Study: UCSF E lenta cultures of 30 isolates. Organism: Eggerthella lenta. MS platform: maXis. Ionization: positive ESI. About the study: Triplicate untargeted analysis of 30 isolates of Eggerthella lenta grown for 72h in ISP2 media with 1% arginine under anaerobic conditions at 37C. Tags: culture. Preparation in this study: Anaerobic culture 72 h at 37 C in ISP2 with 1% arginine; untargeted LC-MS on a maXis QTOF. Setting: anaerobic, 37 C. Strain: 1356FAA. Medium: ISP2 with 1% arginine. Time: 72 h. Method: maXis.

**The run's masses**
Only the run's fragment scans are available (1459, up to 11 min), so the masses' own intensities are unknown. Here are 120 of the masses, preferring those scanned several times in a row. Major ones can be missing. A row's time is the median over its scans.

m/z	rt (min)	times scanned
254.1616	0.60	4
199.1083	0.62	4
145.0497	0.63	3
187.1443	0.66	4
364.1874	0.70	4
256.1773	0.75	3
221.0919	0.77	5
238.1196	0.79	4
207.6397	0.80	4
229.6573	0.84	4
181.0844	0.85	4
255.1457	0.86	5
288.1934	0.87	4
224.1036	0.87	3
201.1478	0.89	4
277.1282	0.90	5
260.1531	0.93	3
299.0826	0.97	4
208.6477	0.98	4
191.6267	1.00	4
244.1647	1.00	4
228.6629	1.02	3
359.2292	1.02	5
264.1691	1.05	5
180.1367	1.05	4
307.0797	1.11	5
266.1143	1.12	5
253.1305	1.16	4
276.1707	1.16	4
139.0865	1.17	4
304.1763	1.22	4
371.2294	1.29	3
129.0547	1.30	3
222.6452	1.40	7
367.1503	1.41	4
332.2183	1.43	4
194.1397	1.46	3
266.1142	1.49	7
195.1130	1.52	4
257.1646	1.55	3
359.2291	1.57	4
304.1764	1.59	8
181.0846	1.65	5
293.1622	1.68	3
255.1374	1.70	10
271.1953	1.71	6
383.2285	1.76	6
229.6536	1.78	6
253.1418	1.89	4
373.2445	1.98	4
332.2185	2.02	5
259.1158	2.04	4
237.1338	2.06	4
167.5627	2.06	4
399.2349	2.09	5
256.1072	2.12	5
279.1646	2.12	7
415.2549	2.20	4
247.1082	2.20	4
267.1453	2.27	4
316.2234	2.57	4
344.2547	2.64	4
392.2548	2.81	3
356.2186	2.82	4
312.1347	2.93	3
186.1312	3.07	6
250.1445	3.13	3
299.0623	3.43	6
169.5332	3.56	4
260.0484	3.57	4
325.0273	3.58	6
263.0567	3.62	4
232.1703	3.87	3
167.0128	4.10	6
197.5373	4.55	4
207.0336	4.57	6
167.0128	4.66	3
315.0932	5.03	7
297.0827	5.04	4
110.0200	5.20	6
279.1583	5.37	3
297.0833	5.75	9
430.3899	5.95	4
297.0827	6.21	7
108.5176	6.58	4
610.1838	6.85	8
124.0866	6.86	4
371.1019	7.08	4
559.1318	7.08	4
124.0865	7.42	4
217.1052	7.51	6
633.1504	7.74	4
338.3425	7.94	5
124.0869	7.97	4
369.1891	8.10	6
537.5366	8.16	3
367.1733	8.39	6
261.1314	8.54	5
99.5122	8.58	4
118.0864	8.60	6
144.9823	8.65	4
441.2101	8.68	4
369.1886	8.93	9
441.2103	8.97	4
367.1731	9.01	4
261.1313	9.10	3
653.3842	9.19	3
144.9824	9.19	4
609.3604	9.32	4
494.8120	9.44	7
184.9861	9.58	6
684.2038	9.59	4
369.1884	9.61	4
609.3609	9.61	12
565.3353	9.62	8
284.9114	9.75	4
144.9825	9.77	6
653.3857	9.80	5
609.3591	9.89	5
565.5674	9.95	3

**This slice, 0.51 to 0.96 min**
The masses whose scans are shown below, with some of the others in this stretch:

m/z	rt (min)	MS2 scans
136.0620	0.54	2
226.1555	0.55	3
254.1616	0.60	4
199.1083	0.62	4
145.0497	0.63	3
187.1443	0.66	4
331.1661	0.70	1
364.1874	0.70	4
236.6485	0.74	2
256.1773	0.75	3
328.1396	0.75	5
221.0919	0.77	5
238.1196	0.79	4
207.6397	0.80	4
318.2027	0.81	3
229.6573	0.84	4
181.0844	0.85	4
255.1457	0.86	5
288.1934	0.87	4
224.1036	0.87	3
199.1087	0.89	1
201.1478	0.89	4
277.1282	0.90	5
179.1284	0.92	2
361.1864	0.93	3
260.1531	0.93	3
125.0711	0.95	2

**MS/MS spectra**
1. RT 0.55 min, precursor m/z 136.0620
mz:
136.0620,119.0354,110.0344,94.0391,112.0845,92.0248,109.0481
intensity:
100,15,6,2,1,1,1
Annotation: Precursor loses NH3 to 119.0354. Ion formula C5H6N5+; adduct and structure open. Estimated probability 0.98. Likely class: Imidazopyrimidines. A better scan would help confirm this.

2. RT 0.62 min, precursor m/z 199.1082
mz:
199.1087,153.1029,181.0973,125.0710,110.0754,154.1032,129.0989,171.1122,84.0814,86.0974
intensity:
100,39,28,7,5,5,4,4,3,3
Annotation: Precursor loses H2O to 181.0973, CO to 171.1122, CH2O2 to 153.1029. C9H15N2O3+; most likely C9H14N2O3 as [M+H]+. No structure assigned. A better scan would help confirm this. Estimated probability 0.76.

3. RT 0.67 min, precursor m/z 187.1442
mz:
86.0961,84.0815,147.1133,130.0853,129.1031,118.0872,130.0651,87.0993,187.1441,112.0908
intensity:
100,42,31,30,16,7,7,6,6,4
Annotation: Assigned ions: 147.1133 C6H15N2O2+, 129.1031 C6H13N2O+, 118.0872 C5H12NO2+, 86.0961 C5H12N+, 84.0815 C5H10N+. C9H19N2O2+; most likely C9H18N2O2 as [M+H]+. No structure assigned. Estimated probability 0.78.

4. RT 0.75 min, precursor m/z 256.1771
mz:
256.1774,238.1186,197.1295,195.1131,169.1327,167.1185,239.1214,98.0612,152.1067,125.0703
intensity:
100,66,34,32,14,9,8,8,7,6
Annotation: Peaks explained: 197.1295 C10H17N2O2+, 195.1131 C10H15N2O2+, 167.1185 C9H15N2O+, 98.0612 C5H8NO+. C11H22N5O2+; most likely C11H21N5O2 as [M+H]+. No structure assigned. Estimated probability 0.74.
Possible structures for C11H21N5O2 [M+H]+ (probability): 0.17 CC(C)C1NC(=O)C(CCCNC(=N)N)NC1=O (in silico); 0.83 not listed

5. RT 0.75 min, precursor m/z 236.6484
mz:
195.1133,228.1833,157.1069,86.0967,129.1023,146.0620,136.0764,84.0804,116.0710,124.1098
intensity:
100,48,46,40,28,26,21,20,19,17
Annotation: Formula: undetermined. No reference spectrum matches.

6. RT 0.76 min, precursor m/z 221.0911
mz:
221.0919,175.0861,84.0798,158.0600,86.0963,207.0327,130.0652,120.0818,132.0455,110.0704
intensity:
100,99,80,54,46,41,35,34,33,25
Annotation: Precursor loses CH2O2 to 175.0861. C11H13N2O3+; most likely C11H12N2O3 as [M+H]+. No structure assigned.

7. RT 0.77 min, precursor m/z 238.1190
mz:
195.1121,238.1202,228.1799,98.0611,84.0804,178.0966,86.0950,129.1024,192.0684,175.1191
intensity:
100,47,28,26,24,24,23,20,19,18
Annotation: Precursor loses HNCO to 195.1121, C2H4O2 to 178.0966. Tentative composition C11H16N3O3+. A better scan would help confirm this. Estimated probability 0.79.

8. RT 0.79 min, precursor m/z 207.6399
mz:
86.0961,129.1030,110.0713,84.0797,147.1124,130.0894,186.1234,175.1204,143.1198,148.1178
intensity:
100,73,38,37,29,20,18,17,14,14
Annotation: Formula: undetermined. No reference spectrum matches.

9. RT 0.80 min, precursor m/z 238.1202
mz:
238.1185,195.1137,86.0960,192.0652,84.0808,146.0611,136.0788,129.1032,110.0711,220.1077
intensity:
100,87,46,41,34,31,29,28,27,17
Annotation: Precursor loses HNCO to 195.1137. Tentative composition C11H16N3O3+. A better scan would help confirm this. Estimated probability 0.74.

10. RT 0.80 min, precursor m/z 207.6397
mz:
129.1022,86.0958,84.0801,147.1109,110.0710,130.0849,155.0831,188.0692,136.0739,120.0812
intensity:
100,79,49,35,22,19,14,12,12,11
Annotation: Formula: undetermined. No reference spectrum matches.

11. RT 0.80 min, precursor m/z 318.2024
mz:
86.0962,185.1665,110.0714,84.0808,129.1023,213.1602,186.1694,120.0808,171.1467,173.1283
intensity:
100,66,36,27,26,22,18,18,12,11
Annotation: Tentative composition C14H28N3O5+. Estimated probability 0.58.
Possible structures for C14H27N3O5 [M+H]+ (probability): 0.14 Leu-Val-Ser, CC(C)CC(N)C(=O)NC(C(=O)NC(CO)C(=O)O)C(C)C; 0.08 Val-Ile-Ser, CCC(C)C(NC(=O)C(N)C(C)C)C(=O)NC(CO)C(=O)O; 0.07 Val-Leu-Ser, CC(C)CC(NC(=O)C(N)C(C)C)C(=O)NC(CO)C(=O)O; 0.06 Ile-Val-Ser, CCC(C)C(N)C(=O)NC(C(=O)NC(CO)C(=O)O)C(C)C; 0.04 Ile-Ser-Val, CCC(C)C(N)C(=O)NC(CO)C(=O)NC(C(=O)O)C(C)C; 0.61 not listed

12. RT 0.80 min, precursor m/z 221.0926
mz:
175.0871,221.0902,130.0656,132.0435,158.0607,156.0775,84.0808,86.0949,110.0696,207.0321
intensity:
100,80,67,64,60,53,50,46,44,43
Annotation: Precursor loses CH2O2 to 175.0871. Low-mass fragments fit 130.0656 C9H8N+, 84.0808 C5H10N+. Formula: undetermined. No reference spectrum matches.

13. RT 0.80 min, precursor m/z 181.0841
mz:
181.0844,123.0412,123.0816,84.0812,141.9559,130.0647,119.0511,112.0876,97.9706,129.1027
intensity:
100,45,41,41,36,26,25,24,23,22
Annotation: Low-mass fragments fit 130.0647 C9H8N+. Formula: undetermined. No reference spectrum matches.

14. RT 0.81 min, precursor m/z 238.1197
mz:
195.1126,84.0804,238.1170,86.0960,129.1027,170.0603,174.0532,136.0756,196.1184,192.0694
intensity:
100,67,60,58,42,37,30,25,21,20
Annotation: Low-mass fragments fit 129.1027 C6H13N2O+, 86.0960 C5H12N+, 84.0804 C5H10N+. Candidate ion formulas, none certain: C11H16N3O3+ 0.65. If right, neutral C11H15N3O3, [M+H]+. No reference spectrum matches.

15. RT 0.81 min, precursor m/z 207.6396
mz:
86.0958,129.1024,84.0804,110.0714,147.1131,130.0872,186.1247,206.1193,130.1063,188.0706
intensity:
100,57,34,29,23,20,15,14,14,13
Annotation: Formula: undetermined. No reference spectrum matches.

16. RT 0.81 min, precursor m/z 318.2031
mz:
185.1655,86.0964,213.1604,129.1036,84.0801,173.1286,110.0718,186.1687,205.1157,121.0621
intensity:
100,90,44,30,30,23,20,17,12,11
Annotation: C14H28N3O5+; most likely C14H27N3O5 as [M+H]+. No structure assigned. Estimated probability 0.83.
Possible structures for C14H27N3O5 [M+H]+ (probability): 0.14 Ile-Val-Ser, CCC(C)C(N)C(=O)NC(C(=O)NC(CO)C(=O)O)C(C)C; 0.09 Leu-Val-Ser, CC(C)CC(N)C(=O)NC(C(=O)NC(CO)C(=O)O)C(C)C; 0.08 Val-Leu-Ser, CC(C)CC(NC(=O)C(N)C(C)C)C(=O)NC(CO)C(=O)O; 0.07 Val-Ile-Ser, CCC(C)C(NC(=O)C(N)C(C)C)C(=O)NC(CO)C(=O)O; 0.06 Ile-Ser-Val, CCC(C)C(N)C(=O)NC(CO)C(=O)NC(C(=O)O)C(C)C; 0.56 not listed

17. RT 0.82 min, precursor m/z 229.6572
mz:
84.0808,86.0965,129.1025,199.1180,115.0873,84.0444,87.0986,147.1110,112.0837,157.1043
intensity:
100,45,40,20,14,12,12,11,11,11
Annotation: Formula: undetermined. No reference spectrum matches.

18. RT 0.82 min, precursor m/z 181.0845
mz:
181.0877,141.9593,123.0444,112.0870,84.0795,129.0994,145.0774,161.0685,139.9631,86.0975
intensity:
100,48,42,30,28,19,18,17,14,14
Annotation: Formula: undetermined. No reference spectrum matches.

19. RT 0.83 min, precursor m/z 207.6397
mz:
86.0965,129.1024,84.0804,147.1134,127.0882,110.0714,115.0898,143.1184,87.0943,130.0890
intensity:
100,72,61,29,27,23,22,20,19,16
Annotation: Formula: undetermined. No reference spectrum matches.

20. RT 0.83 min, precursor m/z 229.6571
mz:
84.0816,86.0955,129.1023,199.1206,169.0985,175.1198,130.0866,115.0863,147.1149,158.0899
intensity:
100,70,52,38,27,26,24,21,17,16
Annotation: Formula: undetermined. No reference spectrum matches.

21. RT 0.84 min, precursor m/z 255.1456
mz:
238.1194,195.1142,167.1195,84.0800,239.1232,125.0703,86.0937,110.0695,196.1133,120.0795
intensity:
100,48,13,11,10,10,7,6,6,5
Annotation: Precursor loses NH3 to 238.1194. Candidate ion formulas, none certain: C11H19N4O3+ 0.95. If right, neutral C11H18N4O3, [M+H]+. Under C11H19N4O3+: peaks explained: 238.1194 C11H16N3O3+, 195.1142 C10H15N2O2+. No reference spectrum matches.

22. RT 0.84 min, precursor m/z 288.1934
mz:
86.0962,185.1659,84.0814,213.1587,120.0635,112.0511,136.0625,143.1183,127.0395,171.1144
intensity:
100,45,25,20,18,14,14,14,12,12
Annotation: Tentative composition C13H26N3O4+. Estimated probability 0.73.

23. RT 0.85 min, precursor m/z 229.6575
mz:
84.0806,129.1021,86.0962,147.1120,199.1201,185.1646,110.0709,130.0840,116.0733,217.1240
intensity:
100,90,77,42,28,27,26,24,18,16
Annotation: Formula: undetermined. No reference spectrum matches.

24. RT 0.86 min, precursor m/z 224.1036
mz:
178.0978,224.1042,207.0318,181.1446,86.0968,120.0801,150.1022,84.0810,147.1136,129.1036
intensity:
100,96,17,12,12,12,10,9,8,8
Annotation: Precursor loses CH2O2 to 178.0978. C10H14N3O3+; most likely C10H13N3O3 as [M+H]+. No structure assigned. Estimated probability 0.73.
Possible structures for C10H13N3O3 [M+H]+ (probability): 0.15 2-(but-2-enoylamino)-3-(1H-imidazol-5-yl)propanoic acid, CC=CC(=O)NC(Cc1cnc[nH]1)C(=O)O (in silico); 0.04 C=C(C)C(=O)NC(Cc1cnc[nH]1)C(=O)O; 0.81 not listed

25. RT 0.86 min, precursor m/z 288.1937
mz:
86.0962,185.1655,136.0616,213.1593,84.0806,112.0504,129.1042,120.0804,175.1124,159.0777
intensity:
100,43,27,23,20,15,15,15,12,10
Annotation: C13H26N3O4+; most likely C13H25N3O4 as [M+H]+. No structure assigned. Estimated probability 0.70.

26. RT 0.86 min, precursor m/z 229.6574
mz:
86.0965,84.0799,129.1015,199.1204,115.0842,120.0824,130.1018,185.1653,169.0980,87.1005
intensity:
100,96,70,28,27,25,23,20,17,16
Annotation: Formula: undetermined. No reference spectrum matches.

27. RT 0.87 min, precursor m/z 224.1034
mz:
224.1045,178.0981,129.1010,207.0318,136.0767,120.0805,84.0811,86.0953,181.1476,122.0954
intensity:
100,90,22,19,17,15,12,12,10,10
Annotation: Precursor loses CH2O2 to 178.0981. Fragment formulas: 178.0981 C9H12N3O+, 136.0767 C8H10NO+, 120.0805 C8H10N+, 84.0811 C5H10N+. C10H14N3O3+; most likely C10H13N3O3 as [M+H]+. No structure assigned. Estimated probability 0.72.
Possible structures for C10H13N3O3 [M+H]+ (probability): 0.15 2-(but-2-enoylamino)-3-(1H-imidazol-5-yl)propanoic acid, CC=CC(=O)NC(Cc1cnc[nH]1)C(=O)O (in silico); 0.04 C=C(C)C(=O)NC(Cc1cnc[nH]1)C(=O)O; 0.81 not listed

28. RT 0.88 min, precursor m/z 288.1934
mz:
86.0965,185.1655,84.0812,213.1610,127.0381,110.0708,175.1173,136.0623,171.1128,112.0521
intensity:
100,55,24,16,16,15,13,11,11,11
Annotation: Precursor loses C2H5NO2 to 213.1610. Fragment formulas: 213.1610 C11H21N2O2+, 185.1655 C10H21N2O+, 86.0965 C5H12N+, 84.0812 C5H10N+. Tentative composition C13H26N3O4+. Estimated probability 0.73.

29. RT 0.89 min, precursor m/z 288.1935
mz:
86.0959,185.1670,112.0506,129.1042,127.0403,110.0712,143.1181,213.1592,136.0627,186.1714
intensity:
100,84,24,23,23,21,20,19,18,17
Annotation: C13H26N3O4+; most likely C13H25N3O4 as [M+H]+. No structure assigned. Estimated probability 0.70.

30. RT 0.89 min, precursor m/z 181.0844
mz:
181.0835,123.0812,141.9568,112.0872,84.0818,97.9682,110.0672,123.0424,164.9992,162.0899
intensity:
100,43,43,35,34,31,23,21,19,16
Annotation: Formula: undetermined. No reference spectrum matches.

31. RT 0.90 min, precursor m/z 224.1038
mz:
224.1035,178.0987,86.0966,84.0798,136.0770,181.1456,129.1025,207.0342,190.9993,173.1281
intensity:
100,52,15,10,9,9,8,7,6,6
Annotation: Precursor loses CH2O2 to 178.0987. C10H14N3O3+; most likely C10H13N3O3 as [M+H]+. No structure assigned.

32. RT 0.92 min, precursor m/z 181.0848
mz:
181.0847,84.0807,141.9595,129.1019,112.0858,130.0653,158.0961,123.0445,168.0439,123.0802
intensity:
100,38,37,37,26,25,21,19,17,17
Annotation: Low-mass fragments fit 158.0961 C11H12N+, 130.0653 C9H8N+. Formula: undetermined. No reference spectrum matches.

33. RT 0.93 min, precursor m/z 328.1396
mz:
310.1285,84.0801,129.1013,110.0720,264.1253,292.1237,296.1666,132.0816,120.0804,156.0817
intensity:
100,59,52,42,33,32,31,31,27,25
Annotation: Precursor loses H2O to 310.1285. Ion formula C15H22NO7+; adduct and structure open. A better scan would help confirm this.

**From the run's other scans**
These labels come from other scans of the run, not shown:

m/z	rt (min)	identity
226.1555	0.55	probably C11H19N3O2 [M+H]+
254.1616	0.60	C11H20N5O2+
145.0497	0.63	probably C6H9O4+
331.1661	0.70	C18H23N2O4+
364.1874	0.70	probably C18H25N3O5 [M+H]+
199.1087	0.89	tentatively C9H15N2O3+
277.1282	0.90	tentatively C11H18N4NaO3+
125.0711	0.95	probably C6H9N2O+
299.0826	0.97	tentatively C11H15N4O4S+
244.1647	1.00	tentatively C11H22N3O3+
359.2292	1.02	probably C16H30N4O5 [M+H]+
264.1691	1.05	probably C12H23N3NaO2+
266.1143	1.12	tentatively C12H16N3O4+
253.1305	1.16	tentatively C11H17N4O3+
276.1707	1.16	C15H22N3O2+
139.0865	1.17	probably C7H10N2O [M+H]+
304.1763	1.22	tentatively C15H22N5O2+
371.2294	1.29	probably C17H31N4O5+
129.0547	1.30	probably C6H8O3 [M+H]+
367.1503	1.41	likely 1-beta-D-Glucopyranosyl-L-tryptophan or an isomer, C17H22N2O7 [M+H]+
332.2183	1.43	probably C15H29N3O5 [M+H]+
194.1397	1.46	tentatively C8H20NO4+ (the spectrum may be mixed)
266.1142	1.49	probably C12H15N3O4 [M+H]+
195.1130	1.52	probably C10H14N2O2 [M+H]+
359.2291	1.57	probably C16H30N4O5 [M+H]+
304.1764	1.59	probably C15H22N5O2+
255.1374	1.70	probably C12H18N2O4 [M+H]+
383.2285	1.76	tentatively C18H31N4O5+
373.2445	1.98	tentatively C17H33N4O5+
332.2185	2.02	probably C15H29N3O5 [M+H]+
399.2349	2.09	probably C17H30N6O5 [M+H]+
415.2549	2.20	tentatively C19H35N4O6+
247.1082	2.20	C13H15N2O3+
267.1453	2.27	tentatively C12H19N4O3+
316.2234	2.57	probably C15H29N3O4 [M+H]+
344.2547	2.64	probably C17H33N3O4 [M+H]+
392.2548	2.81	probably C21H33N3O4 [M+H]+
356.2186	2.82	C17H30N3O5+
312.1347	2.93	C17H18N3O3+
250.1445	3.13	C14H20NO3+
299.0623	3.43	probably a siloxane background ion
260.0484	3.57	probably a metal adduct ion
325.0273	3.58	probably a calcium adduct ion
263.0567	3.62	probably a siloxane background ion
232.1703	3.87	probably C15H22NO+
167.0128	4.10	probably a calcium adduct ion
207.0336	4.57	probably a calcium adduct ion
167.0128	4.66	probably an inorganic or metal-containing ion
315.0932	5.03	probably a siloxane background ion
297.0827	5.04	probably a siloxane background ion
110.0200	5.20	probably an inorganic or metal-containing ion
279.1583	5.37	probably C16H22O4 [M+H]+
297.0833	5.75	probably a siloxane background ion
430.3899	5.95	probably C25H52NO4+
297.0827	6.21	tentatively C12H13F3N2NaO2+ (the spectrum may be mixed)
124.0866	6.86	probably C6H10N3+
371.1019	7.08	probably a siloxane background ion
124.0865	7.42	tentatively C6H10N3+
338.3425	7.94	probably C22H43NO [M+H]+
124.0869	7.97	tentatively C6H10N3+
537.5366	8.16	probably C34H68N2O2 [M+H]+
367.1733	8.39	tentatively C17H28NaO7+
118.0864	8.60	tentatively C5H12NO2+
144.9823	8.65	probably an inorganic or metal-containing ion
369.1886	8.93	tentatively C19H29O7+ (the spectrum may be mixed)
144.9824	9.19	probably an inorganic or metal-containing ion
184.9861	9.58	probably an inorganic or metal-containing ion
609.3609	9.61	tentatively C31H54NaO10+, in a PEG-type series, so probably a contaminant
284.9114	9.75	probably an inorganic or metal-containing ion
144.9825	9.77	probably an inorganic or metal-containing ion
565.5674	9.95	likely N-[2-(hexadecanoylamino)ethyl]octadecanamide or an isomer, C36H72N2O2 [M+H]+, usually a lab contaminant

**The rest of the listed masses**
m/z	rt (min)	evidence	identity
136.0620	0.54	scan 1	probably C5H6N5+
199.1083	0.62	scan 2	probably C9H14N2O3 [M+H]+
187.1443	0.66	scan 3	probably C9H18N2O2 [M+H]+
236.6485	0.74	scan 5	no label
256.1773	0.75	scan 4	probably C11H21N5O2 [M+H]+
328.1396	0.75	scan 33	probably C15H22NO7+
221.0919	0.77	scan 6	probably C11H12N2O3 [M+H]+
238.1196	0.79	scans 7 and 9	tentatively C11H16N3O3+
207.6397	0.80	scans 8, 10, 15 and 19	no label
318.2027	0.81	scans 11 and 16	probably C14H27N3O5 [M+H]+
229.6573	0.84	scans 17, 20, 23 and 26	no label
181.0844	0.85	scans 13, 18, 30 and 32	no label
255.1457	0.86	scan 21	no label
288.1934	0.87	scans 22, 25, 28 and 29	probably C13H25N3O4 [M+H]+
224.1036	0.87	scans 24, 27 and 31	probably C10H13N3O3 [M+H]+
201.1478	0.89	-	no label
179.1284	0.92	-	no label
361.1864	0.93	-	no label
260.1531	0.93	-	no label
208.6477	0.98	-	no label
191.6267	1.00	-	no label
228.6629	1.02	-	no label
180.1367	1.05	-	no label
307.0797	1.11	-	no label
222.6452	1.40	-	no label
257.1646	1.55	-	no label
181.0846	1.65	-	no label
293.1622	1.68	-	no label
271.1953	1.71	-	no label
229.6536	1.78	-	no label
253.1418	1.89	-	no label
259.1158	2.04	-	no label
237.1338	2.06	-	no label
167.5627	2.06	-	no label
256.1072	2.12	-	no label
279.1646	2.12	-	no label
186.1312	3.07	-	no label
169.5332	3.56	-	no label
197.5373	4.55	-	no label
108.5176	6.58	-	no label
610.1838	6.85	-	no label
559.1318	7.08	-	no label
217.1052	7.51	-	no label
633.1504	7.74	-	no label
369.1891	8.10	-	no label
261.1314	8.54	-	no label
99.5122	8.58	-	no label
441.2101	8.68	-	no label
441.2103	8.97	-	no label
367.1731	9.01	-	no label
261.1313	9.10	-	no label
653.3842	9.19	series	probably an ethoxylated polymer, in a series with steps of C2H4O
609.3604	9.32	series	probably an ethoxylated polymer, in a series with steps of C2H4O
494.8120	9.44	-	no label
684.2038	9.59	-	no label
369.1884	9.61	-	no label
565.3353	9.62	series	probably an ethoxylated polymer, in a series with steps of C2H4O
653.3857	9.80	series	probably an ethoxylated polymer, in a series with steps of C2H4O
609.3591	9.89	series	probably an ethoxylated polymer, in a series with steps of C2H4O